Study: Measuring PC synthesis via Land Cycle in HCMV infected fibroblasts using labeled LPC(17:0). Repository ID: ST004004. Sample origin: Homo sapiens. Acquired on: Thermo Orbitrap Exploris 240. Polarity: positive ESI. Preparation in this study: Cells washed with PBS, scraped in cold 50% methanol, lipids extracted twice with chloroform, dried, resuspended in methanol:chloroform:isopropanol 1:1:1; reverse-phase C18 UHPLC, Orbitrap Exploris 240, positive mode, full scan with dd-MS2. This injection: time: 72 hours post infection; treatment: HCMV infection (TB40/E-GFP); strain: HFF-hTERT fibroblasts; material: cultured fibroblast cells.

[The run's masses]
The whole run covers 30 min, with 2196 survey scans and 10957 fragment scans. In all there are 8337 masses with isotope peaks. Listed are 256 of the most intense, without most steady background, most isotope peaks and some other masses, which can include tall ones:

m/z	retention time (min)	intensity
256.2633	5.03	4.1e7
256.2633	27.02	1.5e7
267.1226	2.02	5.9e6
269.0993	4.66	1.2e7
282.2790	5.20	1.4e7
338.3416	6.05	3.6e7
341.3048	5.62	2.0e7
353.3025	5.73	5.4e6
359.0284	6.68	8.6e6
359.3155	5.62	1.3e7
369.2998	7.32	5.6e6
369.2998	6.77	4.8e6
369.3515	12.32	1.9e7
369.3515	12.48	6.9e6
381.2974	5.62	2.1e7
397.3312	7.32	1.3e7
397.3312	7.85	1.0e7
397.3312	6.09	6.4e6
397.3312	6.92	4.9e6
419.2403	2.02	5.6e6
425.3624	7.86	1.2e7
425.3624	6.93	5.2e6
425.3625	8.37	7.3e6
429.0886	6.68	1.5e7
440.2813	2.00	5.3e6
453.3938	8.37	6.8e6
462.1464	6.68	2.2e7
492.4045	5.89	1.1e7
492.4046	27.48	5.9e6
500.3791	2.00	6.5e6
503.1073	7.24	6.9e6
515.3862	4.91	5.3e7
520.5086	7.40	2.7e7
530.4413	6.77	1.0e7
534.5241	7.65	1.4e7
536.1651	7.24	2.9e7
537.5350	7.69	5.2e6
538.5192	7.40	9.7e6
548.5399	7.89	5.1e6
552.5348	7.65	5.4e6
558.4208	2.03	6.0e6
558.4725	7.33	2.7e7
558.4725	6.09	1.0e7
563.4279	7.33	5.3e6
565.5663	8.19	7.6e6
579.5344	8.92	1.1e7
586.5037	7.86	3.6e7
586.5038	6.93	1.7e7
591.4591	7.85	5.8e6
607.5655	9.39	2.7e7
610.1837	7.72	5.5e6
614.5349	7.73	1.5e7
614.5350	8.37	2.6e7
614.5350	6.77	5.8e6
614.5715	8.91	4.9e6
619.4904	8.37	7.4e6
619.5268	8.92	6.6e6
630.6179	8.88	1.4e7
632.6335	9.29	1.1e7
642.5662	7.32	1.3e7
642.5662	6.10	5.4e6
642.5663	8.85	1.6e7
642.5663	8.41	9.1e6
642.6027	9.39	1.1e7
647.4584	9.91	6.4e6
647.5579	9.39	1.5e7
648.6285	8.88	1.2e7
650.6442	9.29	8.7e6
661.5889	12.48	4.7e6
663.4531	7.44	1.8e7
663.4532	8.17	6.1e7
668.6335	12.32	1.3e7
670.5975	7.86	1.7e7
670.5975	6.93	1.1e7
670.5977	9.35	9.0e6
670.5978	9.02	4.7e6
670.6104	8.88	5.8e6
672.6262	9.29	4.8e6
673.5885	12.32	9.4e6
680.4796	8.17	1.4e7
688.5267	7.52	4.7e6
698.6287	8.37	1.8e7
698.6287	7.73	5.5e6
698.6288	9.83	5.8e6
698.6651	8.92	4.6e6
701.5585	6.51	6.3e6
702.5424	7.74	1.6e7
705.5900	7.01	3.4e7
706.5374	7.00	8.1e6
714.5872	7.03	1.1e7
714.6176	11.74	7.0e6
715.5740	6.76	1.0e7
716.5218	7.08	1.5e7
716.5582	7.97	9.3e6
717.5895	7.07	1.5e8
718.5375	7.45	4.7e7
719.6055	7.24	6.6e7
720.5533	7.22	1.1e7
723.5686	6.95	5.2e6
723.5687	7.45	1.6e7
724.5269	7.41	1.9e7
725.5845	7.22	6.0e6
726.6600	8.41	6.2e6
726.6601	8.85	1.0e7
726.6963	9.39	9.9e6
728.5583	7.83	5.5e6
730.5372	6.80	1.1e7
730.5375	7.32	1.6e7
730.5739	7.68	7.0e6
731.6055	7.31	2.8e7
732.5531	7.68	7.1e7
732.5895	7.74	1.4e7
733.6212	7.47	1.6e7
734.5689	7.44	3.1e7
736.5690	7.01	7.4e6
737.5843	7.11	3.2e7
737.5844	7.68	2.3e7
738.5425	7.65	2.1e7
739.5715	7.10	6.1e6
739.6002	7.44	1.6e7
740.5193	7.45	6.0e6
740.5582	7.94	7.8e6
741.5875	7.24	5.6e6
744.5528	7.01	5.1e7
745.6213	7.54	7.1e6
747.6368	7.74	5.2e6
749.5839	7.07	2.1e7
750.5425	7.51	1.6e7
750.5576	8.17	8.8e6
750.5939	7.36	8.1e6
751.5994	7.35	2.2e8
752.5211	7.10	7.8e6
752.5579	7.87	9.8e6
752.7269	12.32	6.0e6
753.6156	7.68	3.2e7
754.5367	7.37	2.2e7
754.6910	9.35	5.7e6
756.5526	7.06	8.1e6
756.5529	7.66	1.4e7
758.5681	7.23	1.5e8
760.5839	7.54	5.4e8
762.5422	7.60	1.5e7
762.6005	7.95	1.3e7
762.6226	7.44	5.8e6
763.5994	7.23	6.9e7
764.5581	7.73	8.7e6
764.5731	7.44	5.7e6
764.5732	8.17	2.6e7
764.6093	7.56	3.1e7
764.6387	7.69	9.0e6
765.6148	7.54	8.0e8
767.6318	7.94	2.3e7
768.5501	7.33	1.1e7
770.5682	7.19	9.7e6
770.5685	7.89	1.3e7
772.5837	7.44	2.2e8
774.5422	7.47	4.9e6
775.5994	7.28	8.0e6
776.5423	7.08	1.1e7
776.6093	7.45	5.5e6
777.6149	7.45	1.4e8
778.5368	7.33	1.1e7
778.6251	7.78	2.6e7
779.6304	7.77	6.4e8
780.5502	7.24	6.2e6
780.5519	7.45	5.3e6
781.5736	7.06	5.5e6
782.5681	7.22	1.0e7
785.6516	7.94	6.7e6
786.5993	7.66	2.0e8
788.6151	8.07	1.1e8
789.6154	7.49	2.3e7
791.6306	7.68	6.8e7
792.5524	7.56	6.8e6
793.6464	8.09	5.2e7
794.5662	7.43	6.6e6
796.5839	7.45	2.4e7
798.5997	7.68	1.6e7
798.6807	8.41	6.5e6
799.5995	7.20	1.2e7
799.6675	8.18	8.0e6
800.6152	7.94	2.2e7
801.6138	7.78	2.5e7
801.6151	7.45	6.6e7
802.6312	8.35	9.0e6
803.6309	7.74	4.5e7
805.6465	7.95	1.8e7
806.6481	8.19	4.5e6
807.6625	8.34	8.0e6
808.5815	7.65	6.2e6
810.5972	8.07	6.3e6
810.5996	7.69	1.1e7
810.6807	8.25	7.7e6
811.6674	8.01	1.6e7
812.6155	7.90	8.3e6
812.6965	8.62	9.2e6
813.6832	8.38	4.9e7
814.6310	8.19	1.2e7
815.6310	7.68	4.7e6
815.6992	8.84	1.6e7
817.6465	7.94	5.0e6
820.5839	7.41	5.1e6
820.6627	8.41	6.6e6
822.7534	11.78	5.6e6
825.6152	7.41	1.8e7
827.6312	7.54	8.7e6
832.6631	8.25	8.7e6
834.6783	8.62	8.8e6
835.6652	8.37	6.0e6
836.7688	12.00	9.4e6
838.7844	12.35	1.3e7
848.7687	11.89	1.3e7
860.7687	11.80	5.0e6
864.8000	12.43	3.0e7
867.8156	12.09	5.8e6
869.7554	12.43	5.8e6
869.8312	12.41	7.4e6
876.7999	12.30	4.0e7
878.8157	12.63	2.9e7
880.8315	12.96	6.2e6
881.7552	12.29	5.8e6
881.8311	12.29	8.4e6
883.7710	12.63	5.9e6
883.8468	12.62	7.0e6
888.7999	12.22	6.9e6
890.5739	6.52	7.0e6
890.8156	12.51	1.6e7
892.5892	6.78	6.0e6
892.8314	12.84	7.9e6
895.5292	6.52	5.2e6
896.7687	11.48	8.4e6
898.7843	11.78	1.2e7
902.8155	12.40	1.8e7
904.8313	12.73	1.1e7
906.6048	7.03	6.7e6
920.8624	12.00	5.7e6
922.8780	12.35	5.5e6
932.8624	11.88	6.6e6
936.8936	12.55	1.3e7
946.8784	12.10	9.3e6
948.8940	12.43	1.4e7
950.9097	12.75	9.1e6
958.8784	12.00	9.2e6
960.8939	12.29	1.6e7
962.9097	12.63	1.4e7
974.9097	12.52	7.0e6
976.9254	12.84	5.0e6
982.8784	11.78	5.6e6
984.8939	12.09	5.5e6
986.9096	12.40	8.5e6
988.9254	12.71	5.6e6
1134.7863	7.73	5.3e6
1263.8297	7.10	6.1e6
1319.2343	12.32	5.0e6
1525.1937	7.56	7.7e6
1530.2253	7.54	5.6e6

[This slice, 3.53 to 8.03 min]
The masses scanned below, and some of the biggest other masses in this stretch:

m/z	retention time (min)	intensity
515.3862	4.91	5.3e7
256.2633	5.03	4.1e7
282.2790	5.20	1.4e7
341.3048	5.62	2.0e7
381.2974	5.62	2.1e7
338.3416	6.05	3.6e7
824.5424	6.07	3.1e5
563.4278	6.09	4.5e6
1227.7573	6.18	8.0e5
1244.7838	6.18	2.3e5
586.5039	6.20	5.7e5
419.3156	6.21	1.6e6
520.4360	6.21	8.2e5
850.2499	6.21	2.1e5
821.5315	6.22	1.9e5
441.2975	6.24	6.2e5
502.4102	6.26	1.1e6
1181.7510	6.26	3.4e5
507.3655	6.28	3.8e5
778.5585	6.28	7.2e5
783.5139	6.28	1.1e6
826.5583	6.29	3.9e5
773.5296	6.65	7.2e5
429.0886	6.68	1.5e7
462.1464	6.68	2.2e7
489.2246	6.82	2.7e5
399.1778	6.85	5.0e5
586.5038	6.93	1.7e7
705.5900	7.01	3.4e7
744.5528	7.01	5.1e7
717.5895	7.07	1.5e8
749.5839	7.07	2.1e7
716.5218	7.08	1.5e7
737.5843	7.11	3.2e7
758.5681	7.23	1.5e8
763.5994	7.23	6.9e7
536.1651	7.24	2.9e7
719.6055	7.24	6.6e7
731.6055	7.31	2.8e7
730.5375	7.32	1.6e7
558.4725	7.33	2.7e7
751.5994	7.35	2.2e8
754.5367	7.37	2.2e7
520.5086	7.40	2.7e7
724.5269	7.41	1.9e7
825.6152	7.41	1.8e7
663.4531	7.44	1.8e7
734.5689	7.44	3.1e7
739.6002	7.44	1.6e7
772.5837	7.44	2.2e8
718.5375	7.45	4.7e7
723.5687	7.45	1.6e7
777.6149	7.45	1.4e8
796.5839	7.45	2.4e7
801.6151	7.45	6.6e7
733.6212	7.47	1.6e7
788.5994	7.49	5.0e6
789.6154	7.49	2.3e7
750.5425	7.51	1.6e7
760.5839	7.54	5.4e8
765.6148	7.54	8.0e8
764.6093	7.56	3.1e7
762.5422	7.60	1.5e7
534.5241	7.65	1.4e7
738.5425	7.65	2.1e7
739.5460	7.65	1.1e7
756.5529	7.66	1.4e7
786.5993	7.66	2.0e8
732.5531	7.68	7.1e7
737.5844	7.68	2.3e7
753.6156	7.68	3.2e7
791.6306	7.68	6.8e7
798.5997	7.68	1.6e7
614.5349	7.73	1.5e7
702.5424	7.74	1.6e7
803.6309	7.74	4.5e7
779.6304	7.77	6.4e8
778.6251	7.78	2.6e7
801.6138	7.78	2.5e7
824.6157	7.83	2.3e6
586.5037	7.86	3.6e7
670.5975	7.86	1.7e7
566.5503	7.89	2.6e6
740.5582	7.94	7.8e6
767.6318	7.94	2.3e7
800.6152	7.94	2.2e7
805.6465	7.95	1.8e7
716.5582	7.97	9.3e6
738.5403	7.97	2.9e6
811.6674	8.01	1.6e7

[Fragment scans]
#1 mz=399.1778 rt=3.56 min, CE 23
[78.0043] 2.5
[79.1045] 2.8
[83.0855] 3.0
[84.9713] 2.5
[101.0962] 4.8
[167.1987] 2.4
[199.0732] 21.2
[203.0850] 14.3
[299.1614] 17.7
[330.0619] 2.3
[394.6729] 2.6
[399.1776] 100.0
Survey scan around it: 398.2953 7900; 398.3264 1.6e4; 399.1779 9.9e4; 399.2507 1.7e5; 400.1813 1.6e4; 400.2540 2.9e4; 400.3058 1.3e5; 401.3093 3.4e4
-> Ion formula probably C21H28NaO6+. This scan alone may not settle the call. The spectrum may be mixed.
Assigned peaks:
  399.1776 precursor
  299.1614 C17H24NaO3+
  203.0850 C16H11+
  199.0732 C11H12NaO2+
  101.0962 C6H13O+
  83.0855 C6H11+

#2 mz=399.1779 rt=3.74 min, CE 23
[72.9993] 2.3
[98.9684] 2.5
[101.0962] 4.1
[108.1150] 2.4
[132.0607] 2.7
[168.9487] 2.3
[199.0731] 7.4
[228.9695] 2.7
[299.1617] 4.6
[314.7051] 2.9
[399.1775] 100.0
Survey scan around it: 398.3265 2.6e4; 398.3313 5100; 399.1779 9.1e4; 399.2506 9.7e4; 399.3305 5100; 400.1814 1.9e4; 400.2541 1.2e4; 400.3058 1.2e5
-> Ion formula probably C21H28NaO6+. This scan alone may not settle the call. The spectrum may be mixed.
Assigned peaks:
  399.1775 precursor
  299.1617 C17H24NaO3+
  199.0731 C11H12NaO2+
  101.0962 C6H13O+

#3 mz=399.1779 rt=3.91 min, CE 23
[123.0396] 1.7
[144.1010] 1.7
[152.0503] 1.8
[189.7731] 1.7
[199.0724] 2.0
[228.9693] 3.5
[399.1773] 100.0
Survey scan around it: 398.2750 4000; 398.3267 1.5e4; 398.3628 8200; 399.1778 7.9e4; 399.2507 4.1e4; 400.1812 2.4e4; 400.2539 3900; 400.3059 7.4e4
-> Ion formula probably C21H28NaO6+. This scan alone may not settle the call.

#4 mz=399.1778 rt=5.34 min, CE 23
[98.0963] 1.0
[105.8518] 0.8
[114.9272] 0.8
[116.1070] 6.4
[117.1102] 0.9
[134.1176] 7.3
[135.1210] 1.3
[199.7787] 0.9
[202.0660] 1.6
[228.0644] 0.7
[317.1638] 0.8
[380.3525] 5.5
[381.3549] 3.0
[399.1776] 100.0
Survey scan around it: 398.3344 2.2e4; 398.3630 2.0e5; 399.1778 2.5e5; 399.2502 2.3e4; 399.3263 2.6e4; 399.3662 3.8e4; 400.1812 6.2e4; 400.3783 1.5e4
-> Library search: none. Formula: undetermined.

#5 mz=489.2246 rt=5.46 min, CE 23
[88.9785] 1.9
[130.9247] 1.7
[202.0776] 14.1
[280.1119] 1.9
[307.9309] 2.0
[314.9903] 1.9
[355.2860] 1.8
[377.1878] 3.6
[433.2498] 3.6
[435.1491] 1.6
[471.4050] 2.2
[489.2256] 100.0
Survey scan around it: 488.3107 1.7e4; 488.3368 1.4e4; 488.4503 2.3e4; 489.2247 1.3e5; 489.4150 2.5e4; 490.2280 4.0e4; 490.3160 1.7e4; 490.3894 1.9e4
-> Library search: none. Ranked ion formulas (unconfirmed): C23H38O9P+ 0.24.

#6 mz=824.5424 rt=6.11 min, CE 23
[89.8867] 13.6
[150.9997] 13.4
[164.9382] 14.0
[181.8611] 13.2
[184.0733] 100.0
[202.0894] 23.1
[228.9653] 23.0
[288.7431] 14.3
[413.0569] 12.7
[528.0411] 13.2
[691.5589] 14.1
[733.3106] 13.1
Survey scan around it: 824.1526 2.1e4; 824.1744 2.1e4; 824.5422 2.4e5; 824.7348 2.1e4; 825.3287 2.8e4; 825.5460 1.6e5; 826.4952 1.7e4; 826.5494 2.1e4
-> Ion formula probably C45H79NO10P+.

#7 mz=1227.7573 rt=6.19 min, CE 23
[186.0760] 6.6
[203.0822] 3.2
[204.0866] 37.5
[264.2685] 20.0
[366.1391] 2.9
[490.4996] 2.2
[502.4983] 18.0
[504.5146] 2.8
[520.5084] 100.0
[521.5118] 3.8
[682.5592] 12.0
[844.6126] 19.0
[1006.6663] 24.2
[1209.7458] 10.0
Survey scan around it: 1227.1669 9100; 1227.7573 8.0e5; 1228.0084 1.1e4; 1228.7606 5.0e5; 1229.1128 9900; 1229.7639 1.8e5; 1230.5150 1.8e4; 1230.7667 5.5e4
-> Composition C60H111N2O23+; not identified further.
Assigned peaks:
  1209.7458 C60H109N2O22+ (H2O lost)
  1006.6663 C52H96NO17+
  844.6126 C46H86NO12+
  502.4983 C34H64NO+
  264.2685 C18H34N+
  204.0866 C8H14NO5+
  186.0760 C8H12NO4+

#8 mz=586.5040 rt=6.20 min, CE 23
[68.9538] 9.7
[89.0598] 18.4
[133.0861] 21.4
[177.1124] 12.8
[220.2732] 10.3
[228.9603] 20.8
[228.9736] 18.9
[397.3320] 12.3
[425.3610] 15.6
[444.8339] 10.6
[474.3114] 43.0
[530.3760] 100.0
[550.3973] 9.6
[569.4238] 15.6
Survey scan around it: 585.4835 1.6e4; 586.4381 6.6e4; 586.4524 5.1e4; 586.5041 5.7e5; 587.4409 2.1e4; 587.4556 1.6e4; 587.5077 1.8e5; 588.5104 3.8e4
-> Composition C34H68NO6+; not identified further. This scan alone may not settle the call. Much of the strong signal is not assigned to this ion.

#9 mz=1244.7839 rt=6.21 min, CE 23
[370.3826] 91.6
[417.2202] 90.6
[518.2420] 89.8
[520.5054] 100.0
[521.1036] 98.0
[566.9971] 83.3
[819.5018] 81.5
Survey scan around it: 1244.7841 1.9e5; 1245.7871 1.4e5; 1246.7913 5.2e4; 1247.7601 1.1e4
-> Composition C60H114N3O23+; not identified further. Another ion of the same compound would help confirm this.

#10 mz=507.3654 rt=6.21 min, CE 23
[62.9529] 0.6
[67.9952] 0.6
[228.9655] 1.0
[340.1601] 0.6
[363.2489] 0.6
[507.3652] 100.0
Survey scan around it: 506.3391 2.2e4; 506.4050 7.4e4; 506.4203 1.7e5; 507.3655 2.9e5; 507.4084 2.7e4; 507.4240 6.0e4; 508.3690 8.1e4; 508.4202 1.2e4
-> Composition C28H52NaO6+; not identified further. Another ion of the same compound would help confirm this.

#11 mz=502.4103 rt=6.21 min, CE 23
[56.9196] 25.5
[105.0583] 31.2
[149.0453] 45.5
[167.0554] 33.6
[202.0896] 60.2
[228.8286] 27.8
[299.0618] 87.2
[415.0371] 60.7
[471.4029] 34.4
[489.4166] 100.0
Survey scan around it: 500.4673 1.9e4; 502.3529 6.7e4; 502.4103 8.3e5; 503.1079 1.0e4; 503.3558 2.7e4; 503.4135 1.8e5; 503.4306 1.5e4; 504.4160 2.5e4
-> Composition C28H56NO6+; not identified further. This scan alone may not settle the call. Much of the strong signal is not assigned to this ion.

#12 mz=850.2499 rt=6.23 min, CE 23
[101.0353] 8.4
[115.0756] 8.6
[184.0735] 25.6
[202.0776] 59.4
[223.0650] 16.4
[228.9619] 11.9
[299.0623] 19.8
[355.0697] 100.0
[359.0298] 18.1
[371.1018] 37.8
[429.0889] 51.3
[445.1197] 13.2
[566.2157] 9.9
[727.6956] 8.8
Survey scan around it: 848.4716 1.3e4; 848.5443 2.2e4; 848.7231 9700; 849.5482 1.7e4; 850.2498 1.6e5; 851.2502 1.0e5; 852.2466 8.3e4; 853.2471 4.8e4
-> Likely siloxane background ion.

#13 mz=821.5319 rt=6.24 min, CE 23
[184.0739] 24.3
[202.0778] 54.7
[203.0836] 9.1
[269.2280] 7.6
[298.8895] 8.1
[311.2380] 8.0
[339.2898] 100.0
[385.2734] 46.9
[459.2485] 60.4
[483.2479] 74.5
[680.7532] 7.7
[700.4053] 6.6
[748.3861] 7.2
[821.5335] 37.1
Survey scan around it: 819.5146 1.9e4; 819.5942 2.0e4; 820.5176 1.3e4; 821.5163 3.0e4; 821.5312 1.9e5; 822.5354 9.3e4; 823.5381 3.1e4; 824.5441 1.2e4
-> Ion C46H78O10P+, likely [M+H]+ of C46H77O10P; structure open.
Assigned peaks:
  821.5335 precursor
  385.2734 C25H37O3+
  339.2898 C21H39O3+
  202.0778 C16H10+•

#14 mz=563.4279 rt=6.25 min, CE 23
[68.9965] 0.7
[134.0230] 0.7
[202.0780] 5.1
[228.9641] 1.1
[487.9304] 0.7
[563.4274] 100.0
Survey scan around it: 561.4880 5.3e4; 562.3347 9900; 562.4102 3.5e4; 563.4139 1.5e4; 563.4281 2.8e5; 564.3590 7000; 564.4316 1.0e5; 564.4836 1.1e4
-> Ion formula probably C32H60NaO6+. This scan alone may not settle the call.

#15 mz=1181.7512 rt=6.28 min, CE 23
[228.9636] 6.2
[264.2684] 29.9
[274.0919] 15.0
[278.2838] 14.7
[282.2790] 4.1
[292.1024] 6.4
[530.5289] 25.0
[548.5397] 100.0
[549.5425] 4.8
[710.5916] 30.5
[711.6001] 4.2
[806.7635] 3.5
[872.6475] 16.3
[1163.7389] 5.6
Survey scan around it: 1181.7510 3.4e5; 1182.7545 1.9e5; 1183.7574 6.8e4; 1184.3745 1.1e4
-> Ion C59H109N2O21+, likely [M+H]+ of C59H108N2O21; structure open. Much of the strong signal is not assigned to this ion.

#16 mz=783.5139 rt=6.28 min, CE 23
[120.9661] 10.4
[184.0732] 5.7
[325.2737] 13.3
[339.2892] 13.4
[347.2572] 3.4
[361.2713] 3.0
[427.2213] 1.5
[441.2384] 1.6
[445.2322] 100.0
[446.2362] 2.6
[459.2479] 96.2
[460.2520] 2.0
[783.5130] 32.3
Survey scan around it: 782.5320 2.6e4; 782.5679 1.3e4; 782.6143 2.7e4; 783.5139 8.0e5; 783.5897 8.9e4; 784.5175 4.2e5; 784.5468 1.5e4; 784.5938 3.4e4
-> Ion formula probably C41H77NaO10P+.
Assigned peaks:
  783.5130 precursor
  459.2479 C21H41NaO7P+
  445.2322 C20H39NaO7P+
  339.2892 C21H39O3+
  325.2737 C20H37O3+

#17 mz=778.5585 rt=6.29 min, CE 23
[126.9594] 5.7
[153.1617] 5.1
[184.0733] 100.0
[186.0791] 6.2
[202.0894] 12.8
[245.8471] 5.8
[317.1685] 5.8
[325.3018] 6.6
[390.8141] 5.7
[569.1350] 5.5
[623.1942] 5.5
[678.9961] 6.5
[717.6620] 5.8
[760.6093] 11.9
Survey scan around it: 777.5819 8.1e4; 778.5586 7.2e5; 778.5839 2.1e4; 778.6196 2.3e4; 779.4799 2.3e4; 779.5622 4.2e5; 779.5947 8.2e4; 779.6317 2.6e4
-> Likely the lipid PS 35:0 (C41H80NO10P, [M+H]+).
Assigned peaks:
  184.0733 C5H15NO4P+

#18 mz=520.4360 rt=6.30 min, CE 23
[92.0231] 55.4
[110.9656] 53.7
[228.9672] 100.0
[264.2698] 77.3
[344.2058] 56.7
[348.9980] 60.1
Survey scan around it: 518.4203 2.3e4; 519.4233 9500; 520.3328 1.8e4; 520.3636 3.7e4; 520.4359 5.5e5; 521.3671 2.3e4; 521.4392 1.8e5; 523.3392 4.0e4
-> Ion formula probably C32H58NO4+. This scan alone may not settle the call. Much of the strong signal is not assigned to this ion.

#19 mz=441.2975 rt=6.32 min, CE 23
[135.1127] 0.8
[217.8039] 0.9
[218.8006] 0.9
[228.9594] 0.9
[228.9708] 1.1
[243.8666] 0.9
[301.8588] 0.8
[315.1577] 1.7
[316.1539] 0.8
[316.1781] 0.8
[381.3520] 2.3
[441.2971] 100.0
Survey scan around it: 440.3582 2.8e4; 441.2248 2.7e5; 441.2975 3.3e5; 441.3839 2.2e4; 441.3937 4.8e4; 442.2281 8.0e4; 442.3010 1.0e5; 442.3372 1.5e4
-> Composition C26H42NaO4+; not identified further. Another ion of the same compound would help confirm this. The spectrum may be mixed.

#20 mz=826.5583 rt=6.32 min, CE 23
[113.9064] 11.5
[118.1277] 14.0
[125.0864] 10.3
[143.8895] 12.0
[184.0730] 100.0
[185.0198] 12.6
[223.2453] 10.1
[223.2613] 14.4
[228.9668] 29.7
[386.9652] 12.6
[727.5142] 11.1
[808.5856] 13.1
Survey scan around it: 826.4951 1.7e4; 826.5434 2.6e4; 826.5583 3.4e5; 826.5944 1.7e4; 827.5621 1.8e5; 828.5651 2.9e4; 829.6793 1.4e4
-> Ion formula probably C45H81NO10P+. This scan alone may not settle the call.

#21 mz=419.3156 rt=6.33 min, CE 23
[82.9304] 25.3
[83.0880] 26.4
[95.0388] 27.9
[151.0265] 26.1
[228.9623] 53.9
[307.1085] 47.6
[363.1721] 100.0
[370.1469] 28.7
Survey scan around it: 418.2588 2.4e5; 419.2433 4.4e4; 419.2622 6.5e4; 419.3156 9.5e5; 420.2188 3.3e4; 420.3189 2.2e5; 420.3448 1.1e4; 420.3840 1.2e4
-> Composition C26H43O4+; not identified further. This scan alone may not settle the call. Much of the strong signal is not assigned to this ion.

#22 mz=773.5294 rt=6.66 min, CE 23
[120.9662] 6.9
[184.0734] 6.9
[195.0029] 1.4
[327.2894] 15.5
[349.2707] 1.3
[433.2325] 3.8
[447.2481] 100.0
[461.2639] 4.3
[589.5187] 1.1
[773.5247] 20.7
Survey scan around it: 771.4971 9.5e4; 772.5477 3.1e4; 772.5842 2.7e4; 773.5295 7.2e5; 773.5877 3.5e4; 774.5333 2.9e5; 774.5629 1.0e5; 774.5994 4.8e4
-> Ion C40H79NaO10P+, likely [M+Na]+ of C40H79O10P; structure open.
Assigned peaks:
  773.5247 precursor
  461.2639 C21H43NaO7P+
  447.2481 C20H41NaO7P+
  327.2894 C20H39O3+

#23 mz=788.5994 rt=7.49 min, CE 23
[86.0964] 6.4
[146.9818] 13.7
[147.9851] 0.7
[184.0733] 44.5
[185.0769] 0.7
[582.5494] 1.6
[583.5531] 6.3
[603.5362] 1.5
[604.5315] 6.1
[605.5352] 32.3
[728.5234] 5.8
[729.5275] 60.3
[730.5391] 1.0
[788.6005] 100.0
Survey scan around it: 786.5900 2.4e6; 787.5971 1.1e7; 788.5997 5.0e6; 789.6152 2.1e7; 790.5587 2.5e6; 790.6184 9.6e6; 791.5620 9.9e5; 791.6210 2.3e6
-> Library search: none. Formula: undetermined. Neutral losses: C3H9N to 729.5275.

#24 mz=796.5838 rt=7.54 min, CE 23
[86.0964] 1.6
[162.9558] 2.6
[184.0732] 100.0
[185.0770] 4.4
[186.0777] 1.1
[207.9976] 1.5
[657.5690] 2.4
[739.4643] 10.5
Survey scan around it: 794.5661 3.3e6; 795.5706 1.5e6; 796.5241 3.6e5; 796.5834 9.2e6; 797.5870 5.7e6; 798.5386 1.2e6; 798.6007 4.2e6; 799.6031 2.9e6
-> Ion formula probably C45H83NO8P+.
Assigned peaks:
  184.0732 C5H15NO4P+

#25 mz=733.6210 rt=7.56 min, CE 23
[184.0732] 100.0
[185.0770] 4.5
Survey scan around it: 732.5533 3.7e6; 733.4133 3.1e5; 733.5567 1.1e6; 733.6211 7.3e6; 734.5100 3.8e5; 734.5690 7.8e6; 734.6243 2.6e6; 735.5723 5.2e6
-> Ion C41H86N2O6P+, likely [M+H]+ of C41H85N2O6P; structure open. Class: Sphingolipids.
Assigned peaks:
  184.0732 C5H15NO4P+

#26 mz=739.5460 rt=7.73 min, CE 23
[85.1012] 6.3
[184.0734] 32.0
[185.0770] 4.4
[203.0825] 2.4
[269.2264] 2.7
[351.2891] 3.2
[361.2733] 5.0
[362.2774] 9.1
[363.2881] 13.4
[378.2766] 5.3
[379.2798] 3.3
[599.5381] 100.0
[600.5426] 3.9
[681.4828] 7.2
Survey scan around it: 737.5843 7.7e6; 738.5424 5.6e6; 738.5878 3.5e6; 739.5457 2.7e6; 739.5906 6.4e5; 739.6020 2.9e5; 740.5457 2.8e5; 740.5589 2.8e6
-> Ion formula probably C42H77NO7P+.

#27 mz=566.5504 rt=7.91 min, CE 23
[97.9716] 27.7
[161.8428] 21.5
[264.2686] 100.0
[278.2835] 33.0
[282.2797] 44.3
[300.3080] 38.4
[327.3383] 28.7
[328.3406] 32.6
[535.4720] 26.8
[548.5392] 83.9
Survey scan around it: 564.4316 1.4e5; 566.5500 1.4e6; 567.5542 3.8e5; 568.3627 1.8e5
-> ceramide; Cer 36:1;O2; C36H71NO3; [M+H]+.
Assigned peaks:
  548.5392 C36H70NO2+ (H2O lost)
  282.2797 C18H36NO+
  278.2835 C19H36N+
  264.2686 C18H34N+

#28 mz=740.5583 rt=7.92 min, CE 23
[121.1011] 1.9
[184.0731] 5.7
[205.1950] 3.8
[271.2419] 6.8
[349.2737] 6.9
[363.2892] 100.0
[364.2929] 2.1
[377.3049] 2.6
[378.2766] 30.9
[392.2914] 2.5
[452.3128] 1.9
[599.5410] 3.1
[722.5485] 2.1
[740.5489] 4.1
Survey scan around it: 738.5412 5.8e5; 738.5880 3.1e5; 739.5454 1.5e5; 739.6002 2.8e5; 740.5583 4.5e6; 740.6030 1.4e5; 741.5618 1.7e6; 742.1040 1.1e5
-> Composition C42H79NO7P+; not identified further.
Assigned peaks:
  378.2766 C19H41NO4P+
  363.2892 C23H39O3+
  349.2737 C22H37O3+
  271.2419 C20H31+
  184.0731 C5H15NO4P+

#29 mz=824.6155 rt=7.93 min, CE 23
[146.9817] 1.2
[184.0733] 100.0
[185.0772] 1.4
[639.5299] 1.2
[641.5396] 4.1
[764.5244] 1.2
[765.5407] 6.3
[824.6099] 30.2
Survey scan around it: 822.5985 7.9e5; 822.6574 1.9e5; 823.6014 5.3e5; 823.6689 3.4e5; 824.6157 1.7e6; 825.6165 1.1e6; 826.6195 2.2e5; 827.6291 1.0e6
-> Ion C47H87NO8P+, likely [M+H]+ of C47H86NO8P; structure open. Class: Glycerophospholipids.
Assigned peaks:
  824.6099 precursor
  765.5407 C44H78O8P+ (C3H9N lost)
  184.0733 C5H15NO4P+

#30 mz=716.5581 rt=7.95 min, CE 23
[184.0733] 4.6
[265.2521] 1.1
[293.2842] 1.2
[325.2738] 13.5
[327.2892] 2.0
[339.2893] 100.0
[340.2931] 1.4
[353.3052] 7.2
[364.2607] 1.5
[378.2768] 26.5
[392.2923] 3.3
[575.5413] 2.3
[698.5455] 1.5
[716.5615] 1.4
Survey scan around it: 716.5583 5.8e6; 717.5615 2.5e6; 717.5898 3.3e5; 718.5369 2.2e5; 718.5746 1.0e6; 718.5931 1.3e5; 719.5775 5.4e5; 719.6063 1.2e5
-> Composition C40H79NO7P+; not identified further.
Assigned peaks:
  716.5615 precursor
  378.2768 C19H41NO4P+
  353.3052 C22H41O3+
  339.2893 C21H39O3+
  325.2738 C20H37O3+
  184.0733 C5H15NO4P+

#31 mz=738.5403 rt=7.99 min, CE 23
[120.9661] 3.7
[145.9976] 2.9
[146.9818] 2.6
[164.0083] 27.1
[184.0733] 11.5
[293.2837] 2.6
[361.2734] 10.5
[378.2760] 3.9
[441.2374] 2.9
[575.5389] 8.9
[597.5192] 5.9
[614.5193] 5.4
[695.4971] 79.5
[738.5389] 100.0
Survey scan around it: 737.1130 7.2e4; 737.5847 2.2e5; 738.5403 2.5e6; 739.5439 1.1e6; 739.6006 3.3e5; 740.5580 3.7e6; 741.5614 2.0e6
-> Composition C40H78NNaO7P+; not identified further.
Assigned peaks:
  738.5389 precursor
  695.4971 C38H73NaO7P+ (C2H5N lost)
  361.2734 C23H37O3+
  164.0083 C2H8NNaO4P+

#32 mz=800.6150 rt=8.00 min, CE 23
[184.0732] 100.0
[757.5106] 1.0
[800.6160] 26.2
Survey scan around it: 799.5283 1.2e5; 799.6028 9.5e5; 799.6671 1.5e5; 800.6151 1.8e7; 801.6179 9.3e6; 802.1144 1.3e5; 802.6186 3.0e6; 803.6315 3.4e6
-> Ion formula probably C45H87NO8P+.
Assigned peaks:
  800.6160 precursor
  184.0732 C5H15NO4P+

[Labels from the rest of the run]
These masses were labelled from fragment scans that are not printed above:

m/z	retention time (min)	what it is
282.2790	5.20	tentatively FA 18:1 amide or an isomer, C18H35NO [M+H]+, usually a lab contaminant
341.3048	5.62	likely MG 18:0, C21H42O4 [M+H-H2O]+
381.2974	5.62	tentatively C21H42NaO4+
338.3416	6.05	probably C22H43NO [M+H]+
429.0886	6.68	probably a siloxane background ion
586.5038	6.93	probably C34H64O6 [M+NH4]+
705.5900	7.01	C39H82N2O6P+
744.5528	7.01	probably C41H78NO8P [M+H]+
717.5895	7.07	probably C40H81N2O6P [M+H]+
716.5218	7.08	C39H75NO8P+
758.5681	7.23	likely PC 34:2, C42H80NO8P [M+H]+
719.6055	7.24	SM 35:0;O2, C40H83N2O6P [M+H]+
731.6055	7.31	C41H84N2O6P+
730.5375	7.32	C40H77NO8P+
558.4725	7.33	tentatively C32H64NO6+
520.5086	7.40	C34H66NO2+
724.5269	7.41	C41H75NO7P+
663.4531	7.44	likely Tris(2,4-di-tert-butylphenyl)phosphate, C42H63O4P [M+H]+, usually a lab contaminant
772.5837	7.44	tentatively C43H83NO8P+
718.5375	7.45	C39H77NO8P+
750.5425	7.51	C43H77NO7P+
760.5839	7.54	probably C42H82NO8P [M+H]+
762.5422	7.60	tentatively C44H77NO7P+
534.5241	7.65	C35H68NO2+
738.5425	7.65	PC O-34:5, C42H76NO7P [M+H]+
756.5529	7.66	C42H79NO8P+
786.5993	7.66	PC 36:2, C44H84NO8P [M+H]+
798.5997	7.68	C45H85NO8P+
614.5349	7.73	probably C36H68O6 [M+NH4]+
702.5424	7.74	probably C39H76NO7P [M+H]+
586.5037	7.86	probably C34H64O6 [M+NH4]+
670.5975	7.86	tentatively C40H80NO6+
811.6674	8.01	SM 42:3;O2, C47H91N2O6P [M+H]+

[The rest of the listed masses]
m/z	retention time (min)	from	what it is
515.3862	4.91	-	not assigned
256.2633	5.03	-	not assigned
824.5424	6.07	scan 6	tentatively C45H79NO10P+
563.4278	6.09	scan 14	tentatively C32H60NaO6+
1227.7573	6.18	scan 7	C60H111N2O23+
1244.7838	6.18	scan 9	probably C60H114N3O23+
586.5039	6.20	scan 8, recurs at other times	probably C34H68NO6+ (the spectrum may be mixed) (perhaps background, or a peak's tail)
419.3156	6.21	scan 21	probably C26H43O4+ (the spectrum may be mixed)
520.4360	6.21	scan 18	tentatively C32H58NO4+ (the spectrum may be mixed)
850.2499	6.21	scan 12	probably a siloxane background ion
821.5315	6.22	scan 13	probably C46H77O10P [M+H]+
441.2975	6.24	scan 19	probably C26H42NaO4+ (the spectrum may be mixed)
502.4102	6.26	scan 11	probably C28H56NO6+ (the spectrum may be mixed)
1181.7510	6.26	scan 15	probably C59H108N2O21 [M+H]+ (the spectrum may be mixed)
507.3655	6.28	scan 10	probably C28H52NaO6+
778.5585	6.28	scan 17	likely PS 35:0, C41H80NO10P [M+H]+
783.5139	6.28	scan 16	tentatively C41H77NaO10P+
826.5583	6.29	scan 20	tentatively C45H81NO10P+
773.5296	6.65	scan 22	probably C40H79O10P [M+Na]+
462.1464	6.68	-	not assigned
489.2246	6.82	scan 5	not assigned
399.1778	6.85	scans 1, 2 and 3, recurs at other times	tentatively C21H28NaO6+ (the spectrum may be mixed) (perhaps background, or a peak's tail)
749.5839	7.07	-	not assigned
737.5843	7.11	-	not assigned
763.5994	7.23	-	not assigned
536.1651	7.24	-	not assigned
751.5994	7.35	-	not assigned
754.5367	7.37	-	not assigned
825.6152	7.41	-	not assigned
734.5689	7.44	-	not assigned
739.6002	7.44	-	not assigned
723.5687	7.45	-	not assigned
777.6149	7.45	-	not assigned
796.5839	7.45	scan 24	tentatively C45H83NO8P+
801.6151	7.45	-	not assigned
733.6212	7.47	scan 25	probably C41H85N2O6P [M+H]+
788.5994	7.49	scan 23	not assigned
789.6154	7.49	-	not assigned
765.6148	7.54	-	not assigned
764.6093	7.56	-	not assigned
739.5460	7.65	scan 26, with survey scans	probably an isotope peak of 738.5425
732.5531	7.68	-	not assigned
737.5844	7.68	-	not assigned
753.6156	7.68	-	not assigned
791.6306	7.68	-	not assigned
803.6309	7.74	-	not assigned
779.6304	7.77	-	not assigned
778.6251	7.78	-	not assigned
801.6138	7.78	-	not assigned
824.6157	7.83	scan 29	probably C47H86NO8P [M+H]+
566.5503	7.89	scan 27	Cer 36:1;O2, C36H71NO3 [M+H]+
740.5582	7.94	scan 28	C42H79NO7P+
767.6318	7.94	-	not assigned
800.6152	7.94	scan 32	tentatively C45H87NO8P+
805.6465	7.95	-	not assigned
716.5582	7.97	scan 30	C40H79NO7P+
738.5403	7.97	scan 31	C40H78NNaO7P+